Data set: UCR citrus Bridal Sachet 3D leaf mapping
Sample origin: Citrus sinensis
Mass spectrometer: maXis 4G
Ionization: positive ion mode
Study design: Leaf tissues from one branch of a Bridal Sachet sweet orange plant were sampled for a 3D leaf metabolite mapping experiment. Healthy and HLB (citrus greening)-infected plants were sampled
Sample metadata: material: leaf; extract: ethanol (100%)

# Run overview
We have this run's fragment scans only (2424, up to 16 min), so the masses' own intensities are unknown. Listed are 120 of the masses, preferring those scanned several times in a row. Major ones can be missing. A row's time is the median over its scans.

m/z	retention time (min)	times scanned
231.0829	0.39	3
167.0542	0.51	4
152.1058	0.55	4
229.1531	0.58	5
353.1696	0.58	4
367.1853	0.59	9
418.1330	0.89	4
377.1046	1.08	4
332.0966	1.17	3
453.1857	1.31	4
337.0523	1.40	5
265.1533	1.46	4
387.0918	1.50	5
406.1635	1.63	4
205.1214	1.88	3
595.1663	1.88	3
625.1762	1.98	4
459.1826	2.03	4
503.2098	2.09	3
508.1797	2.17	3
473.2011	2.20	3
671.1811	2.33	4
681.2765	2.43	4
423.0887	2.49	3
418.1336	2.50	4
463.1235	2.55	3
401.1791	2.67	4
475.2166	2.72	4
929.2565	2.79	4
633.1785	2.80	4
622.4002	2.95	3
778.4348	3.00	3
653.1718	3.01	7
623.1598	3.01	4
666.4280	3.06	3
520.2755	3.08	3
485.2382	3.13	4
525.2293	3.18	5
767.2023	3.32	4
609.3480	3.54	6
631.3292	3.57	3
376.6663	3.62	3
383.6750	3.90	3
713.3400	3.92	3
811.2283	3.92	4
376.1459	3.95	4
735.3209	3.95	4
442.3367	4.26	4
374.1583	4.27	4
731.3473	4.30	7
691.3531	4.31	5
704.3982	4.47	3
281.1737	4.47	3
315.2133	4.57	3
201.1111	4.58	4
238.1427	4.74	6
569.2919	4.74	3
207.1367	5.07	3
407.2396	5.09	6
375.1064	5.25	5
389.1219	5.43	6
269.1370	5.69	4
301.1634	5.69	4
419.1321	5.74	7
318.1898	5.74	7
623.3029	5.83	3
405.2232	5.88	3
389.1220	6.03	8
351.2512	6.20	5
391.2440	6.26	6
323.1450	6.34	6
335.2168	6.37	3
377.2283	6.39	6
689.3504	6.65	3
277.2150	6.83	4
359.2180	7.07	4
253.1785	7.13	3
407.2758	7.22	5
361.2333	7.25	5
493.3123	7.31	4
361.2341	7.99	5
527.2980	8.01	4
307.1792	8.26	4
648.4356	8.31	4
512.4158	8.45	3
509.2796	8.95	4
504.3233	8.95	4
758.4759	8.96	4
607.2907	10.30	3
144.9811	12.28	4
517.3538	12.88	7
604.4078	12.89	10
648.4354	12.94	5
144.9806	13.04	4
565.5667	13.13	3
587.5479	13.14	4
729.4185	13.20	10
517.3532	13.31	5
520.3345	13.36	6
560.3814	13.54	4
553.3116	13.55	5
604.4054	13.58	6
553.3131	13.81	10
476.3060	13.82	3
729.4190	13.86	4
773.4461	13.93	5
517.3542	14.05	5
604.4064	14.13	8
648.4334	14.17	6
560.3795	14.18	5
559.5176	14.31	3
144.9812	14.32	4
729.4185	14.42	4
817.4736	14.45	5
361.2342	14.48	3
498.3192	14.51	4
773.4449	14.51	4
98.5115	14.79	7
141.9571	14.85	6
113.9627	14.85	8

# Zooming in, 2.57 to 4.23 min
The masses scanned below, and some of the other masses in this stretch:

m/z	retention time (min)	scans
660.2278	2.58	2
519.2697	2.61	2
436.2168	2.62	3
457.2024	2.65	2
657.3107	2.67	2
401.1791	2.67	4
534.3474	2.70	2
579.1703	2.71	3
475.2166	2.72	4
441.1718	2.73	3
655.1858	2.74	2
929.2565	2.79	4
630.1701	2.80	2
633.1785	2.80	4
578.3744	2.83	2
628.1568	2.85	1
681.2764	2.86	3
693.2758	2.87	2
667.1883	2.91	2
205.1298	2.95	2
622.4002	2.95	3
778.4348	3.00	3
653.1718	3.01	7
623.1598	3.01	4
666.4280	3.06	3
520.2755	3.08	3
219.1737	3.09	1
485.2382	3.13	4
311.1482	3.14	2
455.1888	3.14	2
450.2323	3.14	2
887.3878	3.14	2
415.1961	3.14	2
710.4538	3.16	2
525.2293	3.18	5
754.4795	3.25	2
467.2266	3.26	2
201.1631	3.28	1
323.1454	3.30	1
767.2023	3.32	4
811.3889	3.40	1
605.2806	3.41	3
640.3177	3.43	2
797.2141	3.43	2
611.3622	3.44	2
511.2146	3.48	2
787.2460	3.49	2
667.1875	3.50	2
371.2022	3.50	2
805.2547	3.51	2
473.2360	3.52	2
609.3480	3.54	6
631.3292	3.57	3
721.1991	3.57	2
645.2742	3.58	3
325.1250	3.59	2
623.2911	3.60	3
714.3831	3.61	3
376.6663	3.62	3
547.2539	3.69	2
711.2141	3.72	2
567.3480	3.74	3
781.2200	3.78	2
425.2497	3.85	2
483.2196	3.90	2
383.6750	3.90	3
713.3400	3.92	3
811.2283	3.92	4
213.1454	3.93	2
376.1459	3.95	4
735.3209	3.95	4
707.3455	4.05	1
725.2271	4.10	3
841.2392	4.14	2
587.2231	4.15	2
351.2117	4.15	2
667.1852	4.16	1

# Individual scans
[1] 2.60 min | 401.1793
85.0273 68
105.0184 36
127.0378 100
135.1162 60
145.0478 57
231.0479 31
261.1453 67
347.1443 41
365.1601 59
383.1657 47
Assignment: C19H29O9+; most likely C19H28O9 as [M+H]+. No structure assigned. Likely class: Prenol lipids.
Peak assignments: 85.0273 C4H5O2+; 105.0184 C3H5O4+; 127.0378 C6H7O3+; 135.1162 C10H15+; 145.0478 C6H9O4+; 231.0479 C9H11O7+; 261.1453 C16H21O3+; 347.1443 C19H23O6+; 365.1601 C19H25O7+; 383.1657 C19H27O8+

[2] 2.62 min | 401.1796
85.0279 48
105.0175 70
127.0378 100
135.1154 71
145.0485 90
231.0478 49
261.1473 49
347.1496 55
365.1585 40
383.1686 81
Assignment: C19H29O9+; most likely C19H28O9 as [M+H]+. No structure assigned.
Peak assignments: 85.0279 C4H5O2+; 105.0175 C3H5O4+; 127.0378 C6H7O3+; 135.1154 C10H15+; 145.0485 C6H9O4+; 231.0478 C9H11O7+; 261.1473 C16H21O3+; 347.1496 C19H23O6+; 365.1585 C19H25O7+; 383.1686 C19H27O8+

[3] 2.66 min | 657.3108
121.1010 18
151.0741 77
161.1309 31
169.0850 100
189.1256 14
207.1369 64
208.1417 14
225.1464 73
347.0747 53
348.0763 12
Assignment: Best ion formula, uncertain: C32H49O14+.
Peak assignments: 121.1010 C9H13+; 151.0741 C9H11O2+; 161.1309 C12H17+; 169.0850 C9H13O3+; 189.1256 C13H17O+; 207.1369 C13H19O2+; 225.1464 C13H21O3+; 347.0747 C17H15O8+

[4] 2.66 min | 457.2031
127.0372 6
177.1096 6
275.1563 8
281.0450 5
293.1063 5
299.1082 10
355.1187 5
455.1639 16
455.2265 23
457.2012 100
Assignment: Not annotated.

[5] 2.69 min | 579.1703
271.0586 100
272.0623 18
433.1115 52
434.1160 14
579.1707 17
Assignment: Tentatively Isorhoifolin, CC1OC(OCC2OC(Oc3cc(O)c4c(=O)cc(-c5ccc(O)cc5)oc4c3)C(O)C(O)C2O)C(O)C(O)C1O or a related isomer (C27H30O14, [M+H]+).
Peak assignments: 271.0586 C15H11O5+; 433.1115 C21H21O10+; 579.1707 C27H31O14+ (precursor)

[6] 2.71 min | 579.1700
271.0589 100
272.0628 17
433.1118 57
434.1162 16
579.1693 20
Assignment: Tentatively Isorhoifolin, CC1OC(OCC2OC(Oc3cc(O)c4c(=O)cc(-c5ccc(O)cc5)oc4c3)C(O)C(O)C2O)C(O)C(O)C1O or a related isomer (C27H30O14, [M+H]+).
Peak assignments: 271.0589 C15H11O5+; 433.1118 C21H21O10+; 579.1693 C27H31O14+ (precursor)

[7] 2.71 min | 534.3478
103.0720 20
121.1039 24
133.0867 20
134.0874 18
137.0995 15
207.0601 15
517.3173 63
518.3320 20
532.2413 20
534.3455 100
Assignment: Best ion formula, uncertain: C23H52NO12+. A better scan would help confirm this.

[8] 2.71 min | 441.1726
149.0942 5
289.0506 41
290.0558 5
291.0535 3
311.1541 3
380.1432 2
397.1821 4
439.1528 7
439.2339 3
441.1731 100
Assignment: Best ion formula, uncertain: C19H30NaO10+.
Peak assignments: 289.0506 C9H14NaO9+; 397.1821 C18H30NaO8+; 441.1731 C19H30NaO10+ (precursor)

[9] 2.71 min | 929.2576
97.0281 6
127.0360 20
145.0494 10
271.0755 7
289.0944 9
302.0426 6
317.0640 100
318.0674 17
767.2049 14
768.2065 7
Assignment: The ion is C40H49O25+.
Peak assignments: 97.0281 C5H5O2+; 145.0494 C6H9O4+; 271.0755 C19H11O2+; 317.0640 C16H13O7+

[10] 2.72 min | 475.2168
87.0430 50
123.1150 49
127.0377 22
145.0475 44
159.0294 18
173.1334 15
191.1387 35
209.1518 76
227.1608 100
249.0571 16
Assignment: C22H35O11+; most likely C22H34O11 as [M+H]+. No structure assigned.
Peak assignments: 87.0430 C4H7O2+; 123.1150 C9H15+; 127.0377 C6H7O3+; 145.0475 C6H9O4+; 159.0294 C6H7O5+; 173.1334 C13H17+; 209.1518 C13H21O2+; 249.0571 C9H13O8+

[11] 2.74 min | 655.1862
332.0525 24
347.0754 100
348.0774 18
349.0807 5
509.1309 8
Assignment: The ion is C29H35O17+. Likely class: Flavonoids.
Peak assignments: 347.0754 C17H15O8+; 509.1309 C23H25O13+

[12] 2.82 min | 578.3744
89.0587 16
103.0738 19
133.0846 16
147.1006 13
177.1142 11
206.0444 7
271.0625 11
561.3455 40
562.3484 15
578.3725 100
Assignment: The ion is C25H56NO13+. Likely class: Organooxygen compounds.
Peak assignments: 89.0587 C4H9O2+; 103.0738 C5H11O2+; 133.0846 C6H13O3+; 147.1006 C7H15O3+; 206.0444 C10H8NO4+; 561.3455 C25H53O13+; 578.3725 C25H56NO13+ (precursor)

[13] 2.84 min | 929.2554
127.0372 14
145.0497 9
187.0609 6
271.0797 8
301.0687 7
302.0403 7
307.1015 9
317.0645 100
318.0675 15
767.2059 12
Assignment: The ion is C40H49O25+.
Peak assignments: 127.0372 C6H7O3+; 145.0497 C6H9O4+; 187.0609 C8H11O5+; 271.0797 C12H15O7+; 301.0687 C16H13O6+; 307.1015 C12H19O9+; 317.0645 C16H13O7+

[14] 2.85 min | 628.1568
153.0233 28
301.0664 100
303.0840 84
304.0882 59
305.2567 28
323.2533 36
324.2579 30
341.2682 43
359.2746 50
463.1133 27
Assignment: No annotation.

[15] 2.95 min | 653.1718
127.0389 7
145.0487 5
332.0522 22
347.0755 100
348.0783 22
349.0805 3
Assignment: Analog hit: Spinacetin 3-gentiobioside | COc1cc(-c2oc3cc(O)c(OC)c(O)c3c(=O)c2OC2OC(COC3OC(CO)C(O)C(O)C3O)C(O)C(O)C2O)ccc1O | [M+H]+ | delta -18.0106 | -H2O. Ion formula C29H33O17+. Likely change: water lost: an anhydro form, or an in-source dehydration ion of the same compound. The scaffold is a hypothesis.
Peak assignments: 127.0389 C6H7O3+; 145.0487 C6H9O4+; 347.0755 C17H15O8+

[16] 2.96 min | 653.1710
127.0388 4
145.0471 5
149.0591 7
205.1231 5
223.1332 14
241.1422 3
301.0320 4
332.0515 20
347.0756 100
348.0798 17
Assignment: The ion is C29H33O17+.
Peak assignments: 127.0388 C6H7O3+; 149.0591 C9H9O2+; 205.1231 C13H17O2+; 223.1332 C13H19O3+; 347.0756 C17H15O8+

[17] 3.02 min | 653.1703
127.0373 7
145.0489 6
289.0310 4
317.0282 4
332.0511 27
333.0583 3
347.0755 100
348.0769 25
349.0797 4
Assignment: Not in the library, but it fragments like Spinacetin 3-gentiobioside (COc1cc(-c2oc3cc(O)c(OC)c(O)c3c(=O)c2OC2OC(COC3OC(CO)C(O)C(O)C3O)C(O)C(O)C2O)ccc1O) offset by -18.0106 = -H2O. That gives C29H33O17+. Reads as water lost: an anhydro form, or an in-source dehydration ion of the same compound. Treat the relationship as a lead only.
Peak assignments: 127.0373 C6H7O3+; 145.0489 C6H9O4+; 289.0310 C14H9O7+; 317.0282 C15H9O8+; 347.0755 C17H15O8+

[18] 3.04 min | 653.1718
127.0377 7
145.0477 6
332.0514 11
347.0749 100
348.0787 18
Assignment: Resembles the [M+H]+ spectrum of Spinacetin 3-gentiobioside (COc1cc(-c2oc3cc(O)c(OC)c(O)c3c(=O)c2OC2OC(COC3OC(CO)C(O)C(O)C3O)C(O)C(O)C2O)ccc1O, m/z 671.1818); the precursor differs by -H2O. That gives C29H33O17+. Most simply water lost: an anhydro form, or an in-source dehydration ion of the same compound, position undetermined. The formula is firmer than the structure.
Peak assignments: 127.0377 C6H7O3+; 145.0477 C6H9O4+; 347.0749 C17H15O8+

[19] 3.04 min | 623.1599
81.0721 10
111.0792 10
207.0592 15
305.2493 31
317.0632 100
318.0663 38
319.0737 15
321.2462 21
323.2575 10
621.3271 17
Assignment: The ion is C28H31O16+.
Peak assignments: 111.0792 C7H11O+; 317.0632 C16H13O7+

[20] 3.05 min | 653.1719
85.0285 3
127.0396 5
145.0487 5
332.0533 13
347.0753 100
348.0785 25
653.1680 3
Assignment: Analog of Spinacetin 3-gentiobioside (COc1cc(-c2oc3cc(O)c(OC)c(O)c3c(=O)c2OC2OC(COC3OC(CO)C(O)C(O)C3O)C(O)C(O)C2O)ccc1O); mass difference -18.0106, -H2O. Ion formula C29H33O17+. Most simply water lost: an anhydro form, or an in-source dehydration ion of the same compound, position undetermined. The link is tentative.
Peak assignments: 85.0285 C4H5O2+; 127.0396 C6H7O3+; 145.0487 C6H9O4+; 347.0753 C17H15O8+; 653.1680 C29H33O17+ (precursor)

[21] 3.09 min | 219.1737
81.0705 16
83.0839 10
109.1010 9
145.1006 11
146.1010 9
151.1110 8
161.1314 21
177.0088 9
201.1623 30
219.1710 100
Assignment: Precursor loses H2O to 201.1623, C5H8 to 151.1110. Candidate ion formulas, none certain: C15H23O+, score 0.92. If C15H23O+: fragments: 201.1623 C15H21+, 161.1314 C12H17+, 151.1110 C10H15O+, 145.1006 C11H13+, 109.1010 C8H13+, 83.0839 C6H11+, 81.0705 C6H9+.

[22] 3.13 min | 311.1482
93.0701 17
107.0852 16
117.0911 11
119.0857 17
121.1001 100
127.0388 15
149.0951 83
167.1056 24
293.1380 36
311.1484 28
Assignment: The ion is C16H23O6+.
Peak assignments: 93.0701 C7H9+; 107.0852 C8H11+; 117.0911 C6H13O2+; 119.0857 C9H11+; 121.1001 C9H13+; 127.0388 C6H7O3+; 149.0951 C10H13O+; 167.1056 C10H15O2+; 293.1380 C16H21O5+; 311.1484 C16H23O6+ (precursor)

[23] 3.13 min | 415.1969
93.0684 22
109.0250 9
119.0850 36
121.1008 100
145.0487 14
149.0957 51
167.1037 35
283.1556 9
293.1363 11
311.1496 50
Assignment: The ion is C20H31O9+.
Peak assignments: 93.0684 C7H9+; 119.0850 C9H11+; 121.1008 C9H13+; 145.0487 C6H9O4+; 149.0957 C10H13O+; 283.1556 C15H23O5+; 293.1363 C16H21O5+; 311.1496 C16H23O6+

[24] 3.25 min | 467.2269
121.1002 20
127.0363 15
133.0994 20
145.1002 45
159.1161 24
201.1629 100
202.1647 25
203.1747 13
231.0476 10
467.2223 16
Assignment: The ion is C24H35O9+. Likely class: Prenol lipids.
Peak assignments: 121.1002 C9H13+; 133.0994 C10H13+; 145.1002 C11H13+; 159.1161 C12H15+; 201.1629 C15H21+; 231.0476 C9H11O7+; 467.2223 C24H35O9+ (precursor)

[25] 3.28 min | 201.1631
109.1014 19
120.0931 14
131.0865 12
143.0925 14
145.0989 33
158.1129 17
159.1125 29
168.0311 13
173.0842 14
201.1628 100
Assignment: Best ion formula, uncertain: C15H21+.

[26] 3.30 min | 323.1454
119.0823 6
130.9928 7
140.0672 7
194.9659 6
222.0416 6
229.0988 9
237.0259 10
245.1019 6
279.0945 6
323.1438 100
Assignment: No annotation.

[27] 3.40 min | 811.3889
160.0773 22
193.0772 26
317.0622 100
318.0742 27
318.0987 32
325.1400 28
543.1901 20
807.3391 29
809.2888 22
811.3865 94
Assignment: No confident match or formula.

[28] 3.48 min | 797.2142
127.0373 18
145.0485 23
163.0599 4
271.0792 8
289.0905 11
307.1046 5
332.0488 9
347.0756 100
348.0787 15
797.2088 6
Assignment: The ion is C35H41O21+.
Peak assignments: 127.0373 C6H7O3+; 145.0485 C6H9O4+; 163.0599 C6H11O5+; 271.0792 C12H15O7+; 289.0905 C12H17O8+; 347.0756 C17H15O8+; 797.2088 C35H41O21+ (precursor)

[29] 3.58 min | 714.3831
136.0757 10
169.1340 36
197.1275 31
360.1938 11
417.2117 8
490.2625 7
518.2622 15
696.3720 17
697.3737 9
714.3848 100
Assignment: C35H52N7O9+; most likely C35H51N7O9 as [M+H]+. No structure assigned. Likely class: Carboxylic acids and derivatives.
Peak assignments: 136.0757 C8H10NO+; 169.1340 C9H17N2O+; 197.1275 C10H17N2O2+; 696.3720 C35H50N7O8+; 714.3848 C35H52N7O9+ (precursor)
Ranked candidates for C35H51N7O9 [M+H]+: CC(C)C1NC(=O)C2CCCN2C(=O)C(C(C)C)NC(=O)C2CCCN2C(=O)C(C(C)O)NC(=O)CNC(=O)C(Cc2ccc(O)cc2)NC1=O (in silico): 0.21; not listed: 0.79

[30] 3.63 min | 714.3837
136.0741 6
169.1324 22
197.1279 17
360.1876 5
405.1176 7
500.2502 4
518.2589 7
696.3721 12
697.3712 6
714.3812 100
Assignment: C35H52N7O9+; most likely C35H51N7O9 as [M+H]+. No structure assigned. Likely class: Carboxylic acids and derivatives.
Peak assignments: 136.0741 C8H10NO+; 169.1324 C9H17N2O+; 197.1279 C10H17N2O2+; 500.2502 C25H34N5O6+; 696.3721 C35H50N7O8+; 714.3812 C35H52N7O9+ (precursor)
Ranked candidates for C35H51N7O9 [M+H]+: CC(C)C1NC(=O)C2CCCN2C(=O)C(C(C)C)NC(=O)C2CCCN2C(=O)C(C(C)O)NC(=O)CNC(=O)C(Cc2ccc(O)cc2)NC1=O (in silico): 0.21; not listed: 0.79

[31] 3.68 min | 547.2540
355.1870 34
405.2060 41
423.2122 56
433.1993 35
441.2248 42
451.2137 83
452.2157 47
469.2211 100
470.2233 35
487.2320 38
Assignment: The ion is C29H39O10+.
Peak assignments: 355.1870 C22H27O4+; 405.2060 C26H29O4+; 423.2122 C26H31O5+; 433.1993 C27H29O5+; 441.2248 C26H33O6+; 451.2137 C27H31O6+; 469.2211 C27H33O7+; 487.2320 C27H35O8+

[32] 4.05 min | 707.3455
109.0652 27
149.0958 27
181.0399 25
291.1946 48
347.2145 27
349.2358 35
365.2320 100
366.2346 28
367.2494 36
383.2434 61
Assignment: Precursor loses C12H20O10 to 383.2434.

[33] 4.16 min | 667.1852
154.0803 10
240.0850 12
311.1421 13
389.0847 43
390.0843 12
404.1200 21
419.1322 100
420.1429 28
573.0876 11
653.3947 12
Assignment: Best ion formula, uncertain: C30H35O17+.
Peak assignments: 311.1421 C23H19O+; 389.0847 C19H17O9+; 419.1322 C21H23O9+

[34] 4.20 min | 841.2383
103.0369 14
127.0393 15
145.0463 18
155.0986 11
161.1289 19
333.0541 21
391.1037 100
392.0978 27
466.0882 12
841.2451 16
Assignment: Best ion formula, uncertain: C37H45O22+. A better scan would help confirm this.
Peak assignments: 127.0393 C6H7O3+; 841.2451 C37H45O22+ (precursor)

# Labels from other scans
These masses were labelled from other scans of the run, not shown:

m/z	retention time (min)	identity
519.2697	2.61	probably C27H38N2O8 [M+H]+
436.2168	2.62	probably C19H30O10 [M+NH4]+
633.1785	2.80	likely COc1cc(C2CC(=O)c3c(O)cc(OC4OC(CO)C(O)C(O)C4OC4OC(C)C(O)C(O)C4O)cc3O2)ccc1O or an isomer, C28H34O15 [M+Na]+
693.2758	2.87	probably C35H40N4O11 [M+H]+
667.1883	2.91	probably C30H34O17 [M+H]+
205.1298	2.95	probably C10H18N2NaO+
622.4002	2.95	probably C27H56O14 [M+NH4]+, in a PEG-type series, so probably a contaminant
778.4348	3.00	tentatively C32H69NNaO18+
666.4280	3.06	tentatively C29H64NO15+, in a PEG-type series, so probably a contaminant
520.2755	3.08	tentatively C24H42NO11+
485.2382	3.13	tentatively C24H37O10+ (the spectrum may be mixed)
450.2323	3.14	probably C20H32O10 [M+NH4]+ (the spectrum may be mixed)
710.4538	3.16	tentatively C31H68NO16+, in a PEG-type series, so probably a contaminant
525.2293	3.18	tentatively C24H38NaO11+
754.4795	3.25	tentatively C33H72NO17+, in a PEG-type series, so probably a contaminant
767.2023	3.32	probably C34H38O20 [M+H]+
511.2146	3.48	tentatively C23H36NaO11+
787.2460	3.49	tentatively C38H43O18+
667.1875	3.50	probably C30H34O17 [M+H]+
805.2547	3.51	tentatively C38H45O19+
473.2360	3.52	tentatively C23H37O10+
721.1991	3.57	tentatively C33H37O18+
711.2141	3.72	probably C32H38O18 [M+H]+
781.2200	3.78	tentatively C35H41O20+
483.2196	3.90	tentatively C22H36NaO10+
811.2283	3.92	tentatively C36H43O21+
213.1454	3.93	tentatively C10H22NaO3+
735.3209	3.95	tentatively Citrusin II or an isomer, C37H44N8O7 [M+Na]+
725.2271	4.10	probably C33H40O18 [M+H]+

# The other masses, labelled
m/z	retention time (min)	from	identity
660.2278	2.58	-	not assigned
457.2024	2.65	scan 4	not assigned
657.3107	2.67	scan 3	tentatively C32H49O14+
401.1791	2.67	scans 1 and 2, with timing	probably [M+H-H2O]+ of the molecule that gives 436.2168 (C19H30O10)
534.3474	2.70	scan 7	tentatively C23H52NO12+, in a PEG-type series, so probably a contaminant
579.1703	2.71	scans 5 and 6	tentatively Isorhoifolin or an isomer, C27H30O14 [M+H]+
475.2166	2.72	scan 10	probably C22H34O11 [M+H]+
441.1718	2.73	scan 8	tentatively C19H30NaO10+
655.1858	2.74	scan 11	C29H35O17+
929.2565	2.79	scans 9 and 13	C40H49O25+
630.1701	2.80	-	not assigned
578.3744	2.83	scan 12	C25H56NO13+, in a PEG-type series, so probably a contaminant
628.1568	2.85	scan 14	not assigned
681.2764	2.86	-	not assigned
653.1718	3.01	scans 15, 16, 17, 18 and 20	C29H33O17+
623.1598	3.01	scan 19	C28H31O16+
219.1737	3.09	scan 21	not assigned
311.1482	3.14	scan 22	C16H23O6+
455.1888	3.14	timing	probably [M+Na]+ of the molecule that gives 450.2323 (C20H32O10)
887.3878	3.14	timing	probably [2M+Na]+ of the molecule that gives 450.2323 (C20H32O10)
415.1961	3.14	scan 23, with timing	probably [M+H-H2O]+ of the molecule that gives 450.2323 (C20H32O10)
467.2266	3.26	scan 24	C24H35O9+
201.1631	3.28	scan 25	tentatively C15H21+
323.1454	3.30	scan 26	not assigned
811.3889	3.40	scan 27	not assigned
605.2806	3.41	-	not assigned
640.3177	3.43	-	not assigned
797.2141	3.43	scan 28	C35H41O21+
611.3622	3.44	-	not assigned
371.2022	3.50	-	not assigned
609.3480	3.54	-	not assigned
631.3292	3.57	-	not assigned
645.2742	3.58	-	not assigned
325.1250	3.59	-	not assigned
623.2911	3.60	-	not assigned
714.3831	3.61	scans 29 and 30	probably C35H51N7O9 [M+H]+
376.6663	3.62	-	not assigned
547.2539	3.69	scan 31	C29H39O10+
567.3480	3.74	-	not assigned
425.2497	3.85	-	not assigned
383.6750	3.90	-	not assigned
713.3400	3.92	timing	probably [M+H]+ of the molecule that gives 735.3209 (tentatively Citrusin II or an isomer)
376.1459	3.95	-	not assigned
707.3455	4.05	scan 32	not assigned
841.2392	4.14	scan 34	tentatively C37H45O22+
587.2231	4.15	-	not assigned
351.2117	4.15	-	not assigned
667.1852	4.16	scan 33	tentatively C30H35O17+

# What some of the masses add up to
- At 2.62 min, 2 masses probably come from one molecule, C19H30O10: 436.2168 [M+NH4]+ and 401.1791 [M+H-H2O]+.
- At 3.14 min, 4 masses probably come from one molecule, C20H32O10: 450.2323 [M+NH4]+, 455.1888 [M+Na]+, 415.1961 [M+H-H2O]+ and 887.3878 [2M+Na]+.
- At 3.95 min, 2 masses probably come from one molecule, tentatively Citrusin II or an isomer (C37H44N8O7): 735.3209 [M+Na]+ and 713.3400 [M+H]+.